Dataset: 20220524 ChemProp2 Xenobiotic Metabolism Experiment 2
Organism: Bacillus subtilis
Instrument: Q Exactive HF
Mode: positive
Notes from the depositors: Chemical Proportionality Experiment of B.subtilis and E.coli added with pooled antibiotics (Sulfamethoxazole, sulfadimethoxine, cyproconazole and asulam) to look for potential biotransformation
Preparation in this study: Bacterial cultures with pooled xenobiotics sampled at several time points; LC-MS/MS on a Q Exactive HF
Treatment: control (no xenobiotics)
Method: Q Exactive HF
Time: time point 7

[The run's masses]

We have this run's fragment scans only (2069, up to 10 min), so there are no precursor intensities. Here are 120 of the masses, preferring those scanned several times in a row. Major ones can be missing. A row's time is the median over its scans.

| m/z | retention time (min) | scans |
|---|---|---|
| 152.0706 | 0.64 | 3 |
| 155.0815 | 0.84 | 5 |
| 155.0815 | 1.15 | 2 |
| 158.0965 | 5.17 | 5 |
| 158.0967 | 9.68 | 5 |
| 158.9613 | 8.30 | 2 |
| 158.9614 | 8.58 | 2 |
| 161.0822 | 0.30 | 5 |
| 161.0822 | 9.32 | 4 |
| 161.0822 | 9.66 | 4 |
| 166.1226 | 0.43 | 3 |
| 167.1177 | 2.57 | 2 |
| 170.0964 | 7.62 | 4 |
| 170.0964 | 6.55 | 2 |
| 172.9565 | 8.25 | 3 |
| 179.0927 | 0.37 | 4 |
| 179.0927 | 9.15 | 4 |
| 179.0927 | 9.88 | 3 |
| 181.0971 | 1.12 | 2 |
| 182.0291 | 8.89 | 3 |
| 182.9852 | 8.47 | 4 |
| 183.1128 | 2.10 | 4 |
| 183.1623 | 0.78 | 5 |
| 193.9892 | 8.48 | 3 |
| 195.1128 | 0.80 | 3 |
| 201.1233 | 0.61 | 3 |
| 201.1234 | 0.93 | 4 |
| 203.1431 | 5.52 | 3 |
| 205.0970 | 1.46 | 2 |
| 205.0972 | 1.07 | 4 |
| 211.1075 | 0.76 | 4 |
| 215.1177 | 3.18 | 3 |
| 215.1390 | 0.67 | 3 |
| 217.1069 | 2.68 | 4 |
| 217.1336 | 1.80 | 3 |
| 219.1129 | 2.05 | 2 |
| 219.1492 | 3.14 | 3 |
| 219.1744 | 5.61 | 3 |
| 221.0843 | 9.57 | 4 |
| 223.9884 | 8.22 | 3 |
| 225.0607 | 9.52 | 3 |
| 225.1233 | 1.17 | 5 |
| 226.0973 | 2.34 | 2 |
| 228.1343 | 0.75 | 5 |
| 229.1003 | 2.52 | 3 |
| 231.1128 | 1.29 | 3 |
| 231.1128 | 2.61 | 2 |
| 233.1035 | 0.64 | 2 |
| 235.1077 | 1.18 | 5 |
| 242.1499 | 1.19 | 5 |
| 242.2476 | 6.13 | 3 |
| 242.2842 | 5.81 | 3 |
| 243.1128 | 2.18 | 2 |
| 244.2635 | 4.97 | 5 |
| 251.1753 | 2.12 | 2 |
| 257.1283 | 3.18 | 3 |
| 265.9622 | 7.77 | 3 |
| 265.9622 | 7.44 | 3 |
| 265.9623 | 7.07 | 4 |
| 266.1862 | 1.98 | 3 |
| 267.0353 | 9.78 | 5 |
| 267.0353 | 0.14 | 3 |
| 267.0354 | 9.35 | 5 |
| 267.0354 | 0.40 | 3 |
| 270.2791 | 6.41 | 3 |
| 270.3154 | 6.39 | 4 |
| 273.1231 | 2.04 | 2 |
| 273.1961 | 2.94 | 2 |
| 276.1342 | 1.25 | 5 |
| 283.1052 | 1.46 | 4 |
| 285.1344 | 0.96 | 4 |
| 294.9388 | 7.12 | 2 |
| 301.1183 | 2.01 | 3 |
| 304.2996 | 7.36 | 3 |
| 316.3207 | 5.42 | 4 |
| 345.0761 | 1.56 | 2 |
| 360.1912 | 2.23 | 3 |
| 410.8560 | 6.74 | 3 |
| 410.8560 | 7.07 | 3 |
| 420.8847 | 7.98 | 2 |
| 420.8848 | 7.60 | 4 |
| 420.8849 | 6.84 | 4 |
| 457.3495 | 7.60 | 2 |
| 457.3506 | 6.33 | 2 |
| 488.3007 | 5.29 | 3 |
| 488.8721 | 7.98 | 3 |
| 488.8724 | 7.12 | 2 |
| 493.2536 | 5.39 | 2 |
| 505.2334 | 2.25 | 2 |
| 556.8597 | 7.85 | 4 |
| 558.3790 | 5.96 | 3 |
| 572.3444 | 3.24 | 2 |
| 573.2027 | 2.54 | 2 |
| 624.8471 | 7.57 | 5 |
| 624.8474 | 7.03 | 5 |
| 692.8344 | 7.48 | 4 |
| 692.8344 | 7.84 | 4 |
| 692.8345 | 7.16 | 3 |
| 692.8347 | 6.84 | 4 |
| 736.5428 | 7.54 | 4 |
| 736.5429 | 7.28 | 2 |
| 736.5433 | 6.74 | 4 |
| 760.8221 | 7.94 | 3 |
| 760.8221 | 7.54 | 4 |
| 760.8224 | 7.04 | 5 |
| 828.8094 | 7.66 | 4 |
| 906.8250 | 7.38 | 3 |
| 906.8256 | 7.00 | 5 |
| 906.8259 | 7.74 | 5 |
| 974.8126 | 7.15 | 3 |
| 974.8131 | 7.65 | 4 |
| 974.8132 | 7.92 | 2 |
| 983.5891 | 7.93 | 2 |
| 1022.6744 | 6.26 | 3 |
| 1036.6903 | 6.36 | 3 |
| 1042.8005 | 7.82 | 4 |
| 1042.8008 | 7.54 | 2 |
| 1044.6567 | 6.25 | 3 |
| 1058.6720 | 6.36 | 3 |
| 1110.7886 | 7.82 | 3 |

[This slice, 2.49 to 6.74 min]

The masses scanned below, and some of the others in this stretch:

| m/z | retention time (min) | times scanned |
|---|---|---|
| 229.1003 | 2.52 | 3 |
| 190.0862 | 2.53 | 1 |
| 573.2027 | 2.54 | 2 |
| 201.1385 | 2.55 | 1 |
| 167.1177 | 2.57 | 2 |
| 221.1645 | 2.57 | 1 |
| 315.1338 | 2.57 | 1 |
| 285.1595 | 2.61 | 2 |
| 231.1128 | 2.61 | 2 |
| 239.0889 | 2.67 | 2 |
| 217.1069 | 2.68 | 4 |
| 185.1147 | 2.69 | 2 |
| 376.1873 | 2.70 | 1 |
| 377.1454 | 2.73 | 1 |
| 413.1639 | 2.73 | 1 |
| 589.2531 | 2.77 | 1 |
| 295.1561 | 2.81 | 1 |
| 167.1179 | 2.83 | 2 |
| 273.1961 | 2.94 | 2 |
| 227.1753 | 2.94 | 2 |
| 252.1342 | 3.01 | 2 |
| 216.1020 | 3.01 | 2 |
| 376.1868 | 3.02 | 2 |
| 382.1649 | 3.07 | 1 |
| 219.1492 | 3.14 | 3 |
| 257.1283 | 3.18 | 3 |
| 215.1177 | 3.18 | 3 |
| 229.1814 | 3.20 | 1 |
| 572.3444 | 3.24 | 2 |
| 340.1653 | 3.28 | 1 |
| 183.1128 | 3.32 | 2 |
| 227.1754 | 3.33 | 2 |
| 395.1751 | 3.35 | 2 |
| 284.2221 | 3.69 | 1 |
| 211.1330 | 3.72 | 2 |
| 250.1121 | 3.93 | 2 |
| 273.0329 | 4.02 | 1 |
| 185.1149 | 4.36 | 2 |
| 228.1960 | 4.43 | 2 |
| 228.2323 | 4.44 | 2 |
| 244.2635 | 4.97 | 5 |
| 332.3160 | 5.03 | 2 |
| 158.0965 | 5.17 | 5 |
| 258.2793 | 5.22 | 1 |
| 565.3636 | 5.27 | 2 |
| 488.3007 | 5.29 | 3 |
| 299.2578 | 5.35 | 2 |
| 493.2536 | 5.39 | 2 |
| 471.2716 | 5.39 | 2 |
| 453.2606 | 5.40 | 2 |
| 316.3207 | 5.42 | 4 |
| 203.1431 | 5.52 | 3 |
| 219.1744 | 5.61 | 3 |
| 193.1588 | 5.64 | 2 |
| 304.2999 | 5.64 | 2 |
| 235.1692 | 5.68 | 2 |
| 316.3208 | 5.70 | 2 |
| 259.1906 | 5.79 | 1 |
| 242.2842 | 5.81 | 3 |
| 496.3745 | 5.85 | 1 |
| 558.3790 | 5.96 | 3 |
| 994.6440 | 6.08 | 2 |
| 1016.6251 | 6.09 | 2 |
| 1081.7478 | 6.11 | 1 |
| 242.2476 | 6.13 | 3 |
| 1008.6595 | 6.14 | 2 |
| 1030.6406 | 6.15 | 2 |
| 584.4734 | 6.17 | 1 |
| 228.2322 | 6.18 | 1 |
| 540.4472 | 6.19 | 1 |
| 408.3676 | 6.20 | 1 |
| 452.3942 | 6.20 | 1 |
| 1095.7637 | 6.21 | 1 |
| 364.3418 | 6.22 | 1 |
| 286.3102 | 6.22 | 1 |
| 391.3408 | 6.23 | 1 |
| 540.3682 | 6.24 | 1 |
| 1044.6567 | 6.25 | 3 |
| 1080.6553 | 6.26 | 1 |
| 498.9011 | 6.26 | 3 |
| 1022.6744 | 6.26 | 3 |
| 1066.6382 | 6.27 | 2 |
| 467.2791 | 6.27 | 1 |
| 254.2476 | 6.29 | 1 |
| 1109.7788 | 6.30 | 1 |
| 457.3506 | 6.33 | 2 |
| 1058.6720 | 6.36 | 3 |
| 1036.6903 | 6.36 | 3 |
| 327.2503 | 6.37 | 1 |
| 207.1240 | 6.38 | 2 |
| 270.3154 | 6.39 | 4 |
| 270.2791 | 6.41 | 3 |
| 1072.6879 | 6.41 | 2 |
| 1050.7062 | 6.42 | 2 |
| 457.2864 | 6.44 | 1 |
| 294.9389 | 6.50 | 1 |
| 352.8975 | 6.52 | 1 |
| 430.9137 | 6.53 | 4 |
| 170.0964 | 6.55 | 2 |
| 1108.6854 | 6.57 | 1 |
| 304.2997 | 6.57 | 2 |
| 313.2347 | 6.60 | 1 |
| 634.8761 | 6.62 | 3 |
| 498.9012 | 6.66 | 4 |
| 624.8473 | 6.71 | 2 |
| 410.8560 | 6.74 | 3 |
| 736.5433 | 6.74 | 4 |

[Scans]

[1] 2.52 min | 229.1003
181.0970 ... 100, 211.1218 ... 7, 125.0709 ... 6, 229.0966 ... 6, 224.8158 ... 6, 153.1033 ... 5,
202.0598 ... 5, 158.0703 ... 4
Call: Likely formula C10H16N2O2S ([M+H]+, ion C10H17N2O2S+).
Chance of each structure for C10H16N2O2S [M+H]+: 0.28 cyclo(methionylpropyl), CSCCC1NC(=O)C2CCCN2C1=O; 0.72 none of these

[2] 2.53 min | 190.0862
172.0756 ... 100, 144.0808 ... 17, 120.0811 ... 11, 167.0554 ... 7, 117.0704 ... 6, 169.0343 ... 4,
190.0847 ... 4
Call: Likely formula C11H11NO2 ([M+H]+, ion C11H12NO2+).

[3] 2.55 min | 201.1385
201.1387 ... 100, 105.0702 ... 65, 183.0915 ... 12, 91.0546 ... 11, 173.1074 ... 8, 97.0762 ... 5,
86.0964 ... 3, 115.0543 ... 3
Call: Ion formula C13H17N2+; adduct and structure open.

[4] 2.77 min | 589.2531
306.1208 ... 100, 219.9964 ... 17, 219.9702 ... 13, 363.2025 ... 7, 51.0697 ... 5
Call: [2M+Na]+ of C16H17N3O2; a weak lead is cyclo(L-Trp-L-Pro), O=C1NC(Cc2c[nH]c3ccccc23)C(=O)N2CCCC12 or something close to it. Another ion of the same compound would help confirm this.

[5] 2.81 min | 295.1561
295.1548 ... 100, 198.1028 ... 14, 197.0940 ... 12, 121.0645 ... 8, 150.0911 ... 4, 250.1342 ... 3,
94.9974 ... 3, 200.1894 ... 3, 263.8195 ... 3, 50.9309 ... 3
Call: Precursor loses CH3NO to 250.1342. Small ions: 150.0911 C9H12NO+, 121.0645 C8H9O+. No formula scored well. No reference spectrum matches.

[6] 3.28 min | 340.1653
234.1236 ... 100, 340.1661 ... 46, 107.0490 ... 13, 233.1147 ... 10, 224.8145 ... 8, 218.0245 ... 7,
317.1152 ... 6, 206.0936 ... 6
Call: Likely formula C19H21N3O3 ([M+H]+, ion C19H22N3O3+).

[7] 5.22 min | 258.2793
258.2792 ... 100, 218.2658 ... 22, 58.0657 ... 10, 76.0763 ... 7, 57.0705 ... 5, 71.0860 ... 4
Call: Likely formula C16H35NO ([M+H]+, ion C16H36NO+).
Chance of each structure for C16H35NO [M+H]+: 0.24 3-tridecoxypropan-1-amine, CCCCCCCCCCCCCOCCCN; 0.76 none of these

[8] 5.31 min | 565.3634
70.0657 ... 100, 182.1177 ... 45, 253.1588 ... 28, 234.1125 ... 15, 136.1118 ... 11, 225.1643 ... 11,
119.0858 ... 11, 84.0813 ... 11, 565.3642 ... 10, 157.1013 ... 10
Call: Small ions: 157.1013 C12H13+, 136.1118 C9H14N+, 119.0858 C9H11+, 84.0813 C5H10N+. No formula scored well. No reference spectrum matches.

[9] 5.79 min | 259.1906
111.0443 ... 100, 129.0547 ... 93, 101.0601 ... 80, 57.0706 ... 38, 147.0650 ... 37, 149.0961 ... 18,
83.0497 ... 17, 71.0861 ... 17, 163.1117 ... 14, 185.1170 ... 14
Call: Likely Mono(2-ethylhexyl) adipate, CCCCC(CC)COC(=O)CCCCC(=O)O or a close isomer (C14H26O4, [M+H]+). Class: Fatty Acyls.
Chance of each structure for C14H26O4 [M+H]+: 0.39 Mono(2-ethylhexyl) adipate, CCCCC(CC)COC(=O)CCCCC(=O)O; 0.04 Diisobutyl adipate, CC(C)COC(=O)CCCCC(=O)OCC(C)C; 0.57 none of these

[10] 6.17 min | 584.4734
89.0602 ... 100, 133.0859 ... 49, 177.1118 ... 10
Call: [M+NH4]+ of C30H62O9; a weak lead is CCCCCCCCCCCCCCOCCOCCOCCOCCOCCOCCOCCOCCO or something close to it. Class: Organooxygen compounds.

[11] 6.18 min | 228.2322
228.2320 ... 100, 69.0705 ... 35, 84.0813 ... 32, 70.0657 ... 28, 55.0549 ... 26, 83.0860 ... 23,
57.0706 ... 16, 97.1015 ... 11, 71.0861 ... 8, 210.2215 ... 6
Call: Precursor loses H2O to 210.2215. Likely formula C14H29NO ([M+H]+, ion C14H30NO+).

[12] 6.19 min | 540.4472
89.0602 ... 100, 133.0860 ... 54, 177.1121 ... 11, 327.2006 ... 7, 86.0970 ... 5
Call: [M+NH4]+ of C28H58O8; a weak lead is CCCCCCCCCCCCCCOCCOCCOCCOCCOCCOCCOCCO or something close to it. Class: Organooxygen compounds.

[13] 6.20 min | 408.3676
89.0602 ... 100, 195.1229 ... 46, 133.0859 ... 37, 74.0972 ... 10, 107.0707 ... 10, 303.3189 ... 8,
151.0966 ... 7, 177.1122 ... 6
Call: [M+NH4]+ of C22H46O5; a weak lead is 2-[2-[2-(2-tetradecoxyethoxy)ethoxy]ethoxy]ethanol, CCCCCCCCCCCCCCOCCOCCOCCOCCO or something close to it. Class: Organooxygen compounds.

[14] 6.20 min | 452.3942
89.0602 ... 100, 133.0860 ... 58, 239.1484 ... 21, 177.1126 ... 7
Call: Likely CCCCCCCCCCCCCCOCCOCCOCCOCCOCCO or a close isomer (C24H50O6, [M+NH4]+). Class: Organooxygen compounds.

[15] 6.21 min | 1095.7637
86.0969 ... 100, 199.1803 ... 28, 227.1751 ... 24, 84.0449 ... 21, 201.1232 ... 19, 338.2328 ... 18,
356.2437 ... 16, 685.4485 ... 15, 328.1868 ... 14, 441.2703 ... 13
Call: Ion formula probably C56H103N8O13+.

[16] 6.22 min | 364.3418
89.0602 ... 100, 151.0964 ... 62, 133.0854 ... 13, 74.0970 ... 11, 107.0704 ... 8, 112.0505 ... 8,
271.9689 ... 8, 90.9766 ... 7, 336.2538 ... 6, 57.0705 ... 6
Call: Likely formula C20H42O4 ([M+NH4]+, ion C20H46NO4+). Class: Organooxygen compounds.
Chance of each structure for C20H42O4 [M+NH4]+: 0.51 2-[2-(2-tetradecoxyethoxy)ethoxy]ethanol, CCCCCCCCCCCCCCOCCOCCOCCO; 0.05 2-[2-(2-tetradecan-2-yloxyethoxy)ethoxy]ethanol, CCCCCCCCCCCCC(C)OCCOCCOCCO; 0.44 none of these

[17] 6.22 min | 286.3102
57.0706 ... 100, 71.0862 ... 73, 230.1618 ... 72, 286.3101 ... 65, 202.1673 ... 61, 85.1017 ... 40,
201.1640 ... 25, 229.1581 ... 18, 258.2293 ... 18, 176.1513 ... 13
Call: Ion formula probably C18H40NO+.

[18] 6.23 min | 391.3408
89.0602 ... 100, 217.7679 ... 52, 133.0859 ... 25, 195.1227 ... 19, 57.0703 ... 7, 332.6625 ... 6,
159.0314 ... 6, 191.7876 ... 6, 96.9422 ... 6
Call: Elutes with scan 13, and together they fit one molecule, C22H46O5, as [M+NH4]+ there and [M+H]+ here. [M+H]+ of C22H46O5; a weak lead is 2-[2-[2-(2-tetradecoxyethoxy)ethoxy]ethoxy]ethanol, CCCCCCCCCCCCCCOCCOCCOCCOCCO or something close to it. Class: Organooxygen compounds.

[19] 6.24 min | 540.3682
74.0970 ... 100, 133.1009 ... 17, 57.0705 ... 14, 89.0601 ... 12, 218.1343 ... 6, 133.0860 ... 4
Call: Ion formula probably C33H50NO5+. The call may need more than this one scan.
Chance of each structure for C33H49NO5 [M+H]+: 0.14 Phe-DCA, CC(CCC(=O)NC(Cc1ccccc1)C(=O)O)C1CCC2C3CCC4CC(O)CCC4(C)C3CC(O)C12C; 0.86 none of these

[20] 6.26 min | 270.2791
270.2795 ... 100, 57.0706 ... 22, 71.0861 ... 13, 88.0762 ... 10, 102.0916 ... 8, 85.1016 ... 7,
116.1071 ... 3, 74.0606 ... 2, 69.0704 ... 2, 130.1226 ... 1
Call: [M+H]+ of C17H35NO; a weak lead is Heptadecanamide, CCCCCCCCCCCCCCCCC(N)=O or something close to it. Class: Fatty Acyls.

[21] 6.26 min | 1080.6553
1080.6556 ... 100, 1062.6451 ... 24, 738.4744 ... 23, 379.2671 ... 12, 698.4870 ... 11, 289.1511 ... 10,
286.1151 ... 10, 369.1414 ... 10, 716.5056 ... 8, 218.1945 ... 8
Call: Precursor loses H2O to 1062.6451. No formula scored well. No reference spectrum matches.

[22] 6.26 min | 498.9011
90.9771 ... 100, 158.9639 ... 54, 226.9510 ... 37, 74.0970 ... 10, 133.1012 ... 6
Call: Likely salt cluster ion.

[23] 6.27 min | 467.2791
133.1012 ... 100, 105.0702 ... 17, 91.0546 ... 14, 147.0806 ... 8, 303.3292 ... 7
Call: Ion formula probably C29H39O5+.
Chance of each structure for C29H40O6 [M+H-H2O]+: 0.23 CCCc1ccc(C2OC(C(O)CO)C3OC(c4ccc(CCC)cc4)OC(CCC)C3O2)cc1; 0.77 none of these

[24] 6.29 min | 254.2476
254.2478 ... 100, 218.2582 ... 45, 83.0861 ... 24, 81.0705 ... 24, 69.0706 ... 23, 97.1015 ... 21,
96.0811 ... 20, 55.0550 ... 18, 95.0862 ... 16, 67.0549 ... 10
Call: Likely formula C16H31NO ([M+H]+, ion C16H32NO+).

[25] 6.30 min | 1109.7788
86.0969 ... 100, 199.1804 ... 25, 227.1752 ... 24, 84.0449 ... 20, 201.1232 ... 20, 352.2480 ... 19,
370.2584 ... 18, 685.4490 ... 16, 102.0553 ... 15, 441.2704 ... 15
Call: Likely formula C57H101N7O13 ([M+NH4]+, ion C57H105N8O13+). Class: Peptidomimetics.

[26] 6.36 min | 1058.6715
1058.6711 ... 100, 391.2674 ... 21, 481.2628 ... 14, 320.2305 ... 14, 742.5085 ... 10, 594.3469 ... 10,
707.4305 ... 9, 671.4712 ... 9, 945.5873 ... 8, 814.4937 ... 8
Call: Likely formula C53H93N7O13 ([M+Na]+, ion C53H93N7NaO13+). Class: Peptidomimetics.

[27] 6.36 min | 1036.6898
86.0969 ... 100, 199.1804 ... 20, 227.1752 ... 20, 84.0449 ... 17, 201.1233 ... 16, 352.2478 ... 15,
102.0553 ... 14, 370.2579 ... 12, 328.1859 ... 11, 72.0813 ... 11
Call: Elutes with scan 26, and the two masses fit one molecule, C53H93N7O13, as [M+Na]+ there and [M+H]+ here. That would make the ion C53H94N7O13+.

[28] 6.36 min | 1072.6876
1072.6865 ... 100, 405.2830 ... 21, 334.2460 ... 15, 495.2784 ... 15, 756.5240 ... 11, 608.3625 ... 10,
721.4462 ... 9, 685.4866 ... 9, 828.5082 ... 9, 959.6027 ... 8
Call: [M+Na]+ of C54H95N7O13; a weak lead is CC(C)CCCCCCCCCCC1CC(O)=NC(CCC(=O)O)C(O)=NC(CC(C)C)C(O)=NC(CC(C)C)C(O)=NC(CC(C)C)C(O)=NC(CC(=O)O)C(O)=NC(CC(C)C)C(O)=NC(C(C)C)C(=O)O1 or something close to it. Class: Peptidomimetics.

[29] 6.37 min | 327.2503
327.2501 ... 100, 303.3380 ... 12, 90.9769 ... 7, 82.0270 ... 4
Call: Ion formula C17H36NaO4+; adduct and structure open. Another ion of the same compound would help confirm this.

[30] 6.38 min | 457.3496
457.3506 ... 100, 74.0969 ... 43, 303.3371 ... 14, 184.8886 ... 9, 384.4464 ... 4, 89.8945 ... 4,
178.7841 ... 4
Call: Ion formula probably C24H50NaO6+. Another ion of the same compound would help confirm this.

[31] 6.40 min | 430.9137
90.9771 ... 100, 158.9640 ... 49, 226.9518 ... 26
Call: Likely salt cluster ion.

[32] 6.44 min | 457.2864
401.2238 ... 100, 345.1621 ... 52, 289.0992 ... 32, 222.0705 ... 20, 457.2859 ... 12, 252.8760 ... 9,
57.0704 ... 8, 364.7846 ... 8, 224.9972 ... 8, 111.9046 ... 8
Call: Precursor loses C4H8 to 401.2238. Ion formula probably C28H42O3P+.
Chance of each structure for C28H41O3P [M+H]+: 0.27 CC(C)(C)c1cc(C(C)(C)C)c2op(O)oc3c(C(C)(C)C)cc(C(C)(C)C)cc3c2c1; 0.73 none of these

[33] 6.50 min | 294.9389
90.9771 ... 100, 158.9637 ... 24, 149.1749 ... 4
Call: Likely salt cluster ion.

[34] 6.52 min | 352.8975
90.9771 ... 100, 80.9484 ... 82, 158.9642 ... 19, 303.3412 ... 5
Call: Likely inorganic or metal-containing ion.

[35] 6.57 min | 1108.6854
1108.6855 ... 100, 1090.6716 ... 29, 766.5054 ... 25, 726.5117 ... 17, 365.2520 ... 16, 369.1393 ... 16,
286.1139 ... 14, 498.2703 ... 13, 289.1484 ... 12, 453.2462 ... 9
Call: No formula scored well. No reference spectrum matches.

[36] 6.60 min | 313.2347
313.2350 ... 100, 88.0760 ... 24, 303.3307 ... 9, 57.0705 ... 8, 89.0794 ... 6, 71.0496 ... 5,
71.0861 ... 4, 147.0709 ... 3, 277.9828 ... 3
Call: Ion formula C16H34NaO4+; adduct and structure open. Another ion of the same compound would help confirm this.

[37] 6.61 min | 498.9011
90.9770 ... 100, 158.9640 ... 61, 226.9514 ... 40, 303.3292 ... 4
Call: Likely salt cluster ion.

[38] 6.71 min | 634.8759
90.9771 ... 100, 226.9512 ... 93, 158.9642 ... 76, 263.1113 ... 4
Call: Likely salt cluster ion.

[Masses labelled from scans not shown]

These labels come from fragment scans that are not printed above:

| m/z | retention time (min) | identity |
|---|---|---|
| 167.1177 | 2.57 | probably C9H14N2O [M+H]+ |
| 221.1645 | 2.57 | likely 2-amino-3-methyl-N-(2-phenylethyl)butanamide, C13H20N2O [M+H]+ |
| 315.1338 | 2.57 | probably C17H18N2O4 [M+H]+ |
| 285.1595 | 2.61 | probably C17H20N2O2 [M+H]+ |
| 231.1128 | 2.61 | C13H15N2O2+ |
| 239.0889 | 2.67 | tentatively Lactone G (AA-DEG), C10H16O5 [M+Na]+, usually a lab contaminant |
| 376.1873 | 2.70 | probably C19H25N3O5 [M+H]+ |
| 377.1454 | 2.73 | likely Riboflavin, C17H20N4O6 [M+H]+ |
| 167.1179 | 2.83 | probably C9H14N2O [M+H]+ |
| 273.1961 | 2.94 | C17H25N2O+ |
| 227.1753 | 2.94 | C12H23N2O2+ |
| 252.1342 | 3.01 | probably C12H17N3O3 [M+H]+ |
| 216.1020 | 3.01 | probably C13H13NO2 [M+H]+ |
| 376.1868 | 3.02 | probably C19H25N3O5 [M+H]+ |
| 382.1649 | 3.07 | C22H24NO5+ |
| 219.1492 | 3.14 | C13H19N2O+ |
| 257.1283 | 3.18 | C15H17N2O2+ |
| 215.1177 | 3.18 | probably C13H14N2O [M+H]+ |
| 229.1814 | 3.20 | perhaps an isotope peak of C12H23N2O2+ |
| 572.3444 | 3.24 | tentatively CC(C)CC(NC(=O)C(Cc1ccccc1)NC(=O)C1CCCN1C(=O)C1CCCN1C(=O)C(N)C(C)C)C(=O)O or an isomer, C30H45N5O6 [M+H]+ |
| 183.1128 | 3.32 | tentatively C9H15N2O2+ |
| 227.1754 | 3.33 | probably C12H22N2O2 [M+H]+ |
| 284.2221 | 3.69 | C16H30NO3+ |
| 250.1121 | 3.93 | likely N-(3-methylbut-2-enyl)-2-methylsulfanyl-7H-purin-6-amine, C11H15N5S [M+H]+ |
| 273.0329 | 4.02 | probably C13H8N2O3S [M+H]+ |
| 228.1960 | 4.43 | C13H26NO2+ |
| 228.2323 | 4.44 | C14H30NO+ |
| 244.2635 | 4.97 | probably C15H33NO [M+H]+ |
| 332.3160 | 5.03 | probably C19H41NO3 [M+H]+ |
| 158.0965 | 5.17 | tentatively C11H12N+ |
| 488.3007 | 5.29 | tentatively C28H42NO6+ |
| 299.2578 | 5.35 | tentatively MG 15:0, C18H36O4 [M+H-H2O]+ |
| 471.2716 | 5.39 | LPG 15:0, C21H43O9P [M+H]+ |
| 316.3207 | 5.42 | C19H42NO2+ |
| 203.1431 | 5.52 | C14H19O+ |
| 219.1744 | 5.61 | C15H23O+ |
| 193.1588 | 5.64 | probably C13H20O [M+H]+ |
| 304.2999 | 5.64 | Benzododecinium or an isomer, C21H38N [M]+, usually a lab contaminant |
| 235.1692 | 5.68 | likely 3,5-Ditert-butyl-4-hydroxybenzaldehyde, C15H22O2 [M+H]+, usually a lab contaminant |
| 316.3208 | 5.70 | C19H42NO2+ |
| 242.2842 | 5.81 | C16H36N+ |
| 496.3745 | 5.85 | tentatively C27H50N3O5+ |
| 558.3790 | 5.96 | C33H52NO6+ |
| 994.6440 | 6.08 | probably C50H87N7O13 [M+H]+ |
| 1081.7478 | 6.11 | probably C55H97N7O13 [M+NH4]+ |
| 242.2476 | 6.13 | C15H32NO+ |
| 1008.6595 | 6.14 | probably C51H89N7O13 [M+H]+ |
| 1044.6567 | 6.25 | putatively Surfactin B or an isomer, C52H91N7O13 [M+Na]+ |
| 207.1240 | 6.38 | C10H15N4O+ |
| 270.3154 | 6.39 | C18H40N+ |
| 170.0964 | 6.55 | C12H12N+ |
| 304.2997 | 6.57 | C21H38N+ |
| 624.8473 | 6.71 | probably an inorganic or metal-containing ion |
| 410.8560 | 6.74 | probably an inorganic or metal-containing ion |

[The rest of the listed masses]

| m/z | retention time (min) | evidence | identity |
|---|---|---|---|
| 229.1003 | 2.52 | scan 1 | probably C10H16N2O2S [M+H]+ |
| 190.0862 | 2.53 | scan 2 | probably C11H11NO2 [M+H]+ |
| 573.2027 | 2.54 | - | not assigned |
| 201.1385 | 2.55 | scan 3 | C13H17N2+ |
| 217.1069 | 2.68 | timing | probably [M+H]+ of the molecule that gives 239.0889 (tentatively Lactone G (AA-DEG)), usually a lab contaminant |
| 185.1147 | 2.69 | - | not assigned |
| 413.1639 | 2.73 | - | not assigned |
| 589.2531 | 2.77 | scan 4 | tentatively cyclo(L-Trp-L-Pro) or an isomer, C16H17N3O2 [2M+Na]+ |
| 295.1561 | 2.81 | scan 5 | not assigned |
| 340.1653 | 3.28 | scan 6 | probably C19H21N3O3 [M+H]+ |
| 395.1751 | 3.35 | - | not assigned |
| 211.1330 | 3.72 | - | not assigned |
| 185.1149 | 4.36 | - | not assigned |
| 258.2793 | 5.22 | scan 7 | probably C16H35NO [M+H]+ |
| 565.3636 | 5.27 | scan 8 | not assigned |
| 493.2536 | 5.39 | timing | probably [M+Na]+ of the molecule that gives 471.2716 (LPG 15:0) |
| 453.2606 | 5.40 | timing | probably [M+H-H2O]+ of the molecule that gives 471.2716 (LPG 15:0) |
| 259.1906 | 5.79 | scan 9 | likely Mono(2-ethylhexyl) adipate or an isomer, C14H26O4 [M+H]+, usually a lab contaminant |
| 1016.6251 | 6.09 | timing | probably [M+Na]+ of the molecule that gives 994.6440 (C50H87N7O13) |
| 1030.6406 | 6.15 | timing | probably [M+Na]+ of the molecule that gives 1008.6595 (C51H89N7O13) |
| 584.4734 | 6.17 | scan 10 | tentatively CCCCCCCCCCCCCCOCCOCCOCCOCCOCCOCCOCCOCCO or an isomer, C30H62O9 [M+NH4]+, usually a lab contaminant |
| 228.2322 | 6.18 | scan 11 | probably C14H29NO [M+H]+ |
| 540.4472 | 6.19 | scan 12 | tentatively CCCCCCCCCCCCCCOCCOCCOCCOCCOCCOCCOCCO or an isomer, C28H58O8 [M+NH4]+, usually a lab contaminant |
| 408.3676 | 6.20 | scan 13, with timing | probably [M+NH4]+ of the molecule that gives 391.3408 (C22H46O5), usually a lab contaminant |
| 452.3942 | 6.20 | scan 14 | likely CCCCCCCCCCCCCCOCCOCCOCCOCCOCCO or an isomer, C24H50O6 [M+NH4]+, usually a lab contaminant |
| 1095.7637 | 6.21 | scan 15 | tentatively C56H103N8O13+ |
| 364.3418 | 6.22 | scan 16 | probably C20H42O4 [M+NH4]+, in a PEG-type series, so probably a contaminant |
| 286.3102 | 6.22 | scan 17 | tentatively C18H40NO+ |
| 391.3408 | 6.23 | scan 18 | tentatively 2-[2-[2-(2-tetradecoxyethoxy)ethoxy]ethoxy]ethanol or an isomer, C22H46O5 [M+H]+, usually a lab contaminant |
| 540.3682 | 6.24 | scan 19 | tentatively C33H50NO5+ |
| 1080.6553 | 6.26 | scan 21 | not assigned |
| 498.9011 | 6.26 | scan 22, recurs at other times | probably a salt cluster ion (perhaps background, or a peak's tail) |
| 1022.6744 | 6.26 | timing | probably [M+H]+ of the molecule that gives 1044.6567 (putatively Surfactin B or an isomer) |
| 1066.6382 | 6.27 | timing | probably [M+2Na-H]+ of the molecule that gives 1044.6567 (putatively Surfactin B or an isomer) |
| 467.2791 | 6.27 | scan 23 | tentatively C29H39O5+ |
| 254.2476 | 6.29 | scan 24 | probably C16H31NO [M+H]+ |
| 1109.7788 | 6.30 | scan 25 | probably C57H101N7O13 [M+NH4]+ |
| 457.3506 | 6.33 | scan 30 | tentatively C24H50NaO6+ |
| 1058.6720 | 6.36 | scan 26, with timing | probably [M+Na]+ of the molecule that gives 1036.6903 (C53H93N7O13) |
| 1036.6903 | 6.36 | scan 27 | probably C53H93N7O13 [M+H]+ |
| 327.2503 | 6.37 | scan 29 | probably C17H36NaO4+ |
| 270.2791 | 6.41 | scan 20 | tentatively Heptadecanamide or an isomer, C17H35NO [M+H]+, usually a lab contaminant |
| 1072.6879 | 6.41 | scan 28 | tentatively CC(C)CCCCCCCCCCC1CC(O)=NC(CCC(=O)O)C(O)=NC(CC(C)C)C(O)=NC(CC(C)C)C(O)=NC(CC(C)C)C(O)=NC(CC(=O)O)C(O)=NC(CC(C)C)C(O)=NC(C(C)C)C(=O)O1 or an isomer, C54H95N7O13 [M+Na]+ |
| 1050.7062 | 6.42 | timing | probably [M+H]+ of the molecule that gives 1072.6879 (C54H95N7O13) |
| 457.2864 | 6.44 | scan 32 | tentatively C28H42O3P+ |
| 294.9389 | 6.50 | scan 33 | probably a salt cluster ion |
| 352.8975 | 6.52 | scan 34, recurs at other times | probably an inorganic or metal-containing ion (perhaps background, or a peak's tail) |
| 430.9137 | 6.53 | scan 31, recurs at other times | probably a salt cluster ion (perhaps background, or a peak's tail) |
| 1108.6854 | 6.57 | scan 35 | not assigned |
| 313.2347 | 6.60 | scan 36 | probably C16H34NaO4+ |
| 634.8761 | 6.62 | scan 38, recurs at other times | probably a salt cluster ion (perhaps background, or a peak's tail) |
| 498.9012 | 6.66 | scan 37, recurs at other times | probably a salt cluster ion (perhaps background, or a peak's tail) |
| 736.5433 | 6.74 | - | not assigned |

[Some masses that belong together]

- At 2.67 min, 2 masses probably come from one molecule, tentatively Lactone G (AA-DEG) (C10H16O5), usually a lab contaminant: 239.0889 [M+Na]+ and 217.1069 [M+H]+.
- At 5.39 min, 3 masses probably come from one molecule, LPG 15:0 (C21H43O9P): 471.2716 [M+H]+, 493.2536 [M+Na]+ and 453.2606 [M+H-H2O]+.
- At 6.08 min, 2 masses probably come from one molecule, C50H87N7O13: 994.6440 [M+H]+ and 1016.6251 [M+Na]+.
- At 6.14 min, 2 masses probably come from one molecule, C51H89N7O13: 1008.6595 [M+H]+ and 1030.6406 [M+Na]+.
- At 6.23 min, 2 masses probably come from one molecule, tentatively 2-[2-[2-(2-tetradecoxyethoxy)ethoxy]ethoxy]ethanol or an isomer (C22H46O5), usually a lab contaminant: 391.3408 [M+H]+ and 408.3676 [M+NH4]+.
- At 6.25 min, 3 masses probably come from one molecule, putatively Surfactin B or an isomer (C52H91N7O13): 1044.6567 [M+Na]+, 1022.6744 [M+H]+ and 1066.6382 [M+2Na-H]+.
- At 6.36 min, 2 masses probably come from one molecule, C53H93N7O13: 1036.6903 [M+H]+ and 1058.6720 [M+Na]+.
- At 6.41 min, 2 masses probably come from one molecule, tentatively CC(C)CCCCCCCCCCC1CC(O)=NC(CCC(=O)O)C(O)=NC(CC(C)C)C(O)=NC(CC(C)C)C(O)=NC(CC(C)C)C(O)=NC(CC(=O)O)C(O)=NC(CC(C)C)C(O)=NC(C(C)C)C(=O)O1 or an isomer (C54H95N7O13): 1072.6879 [M+Na]+ and 1050.7062 [M+H]+.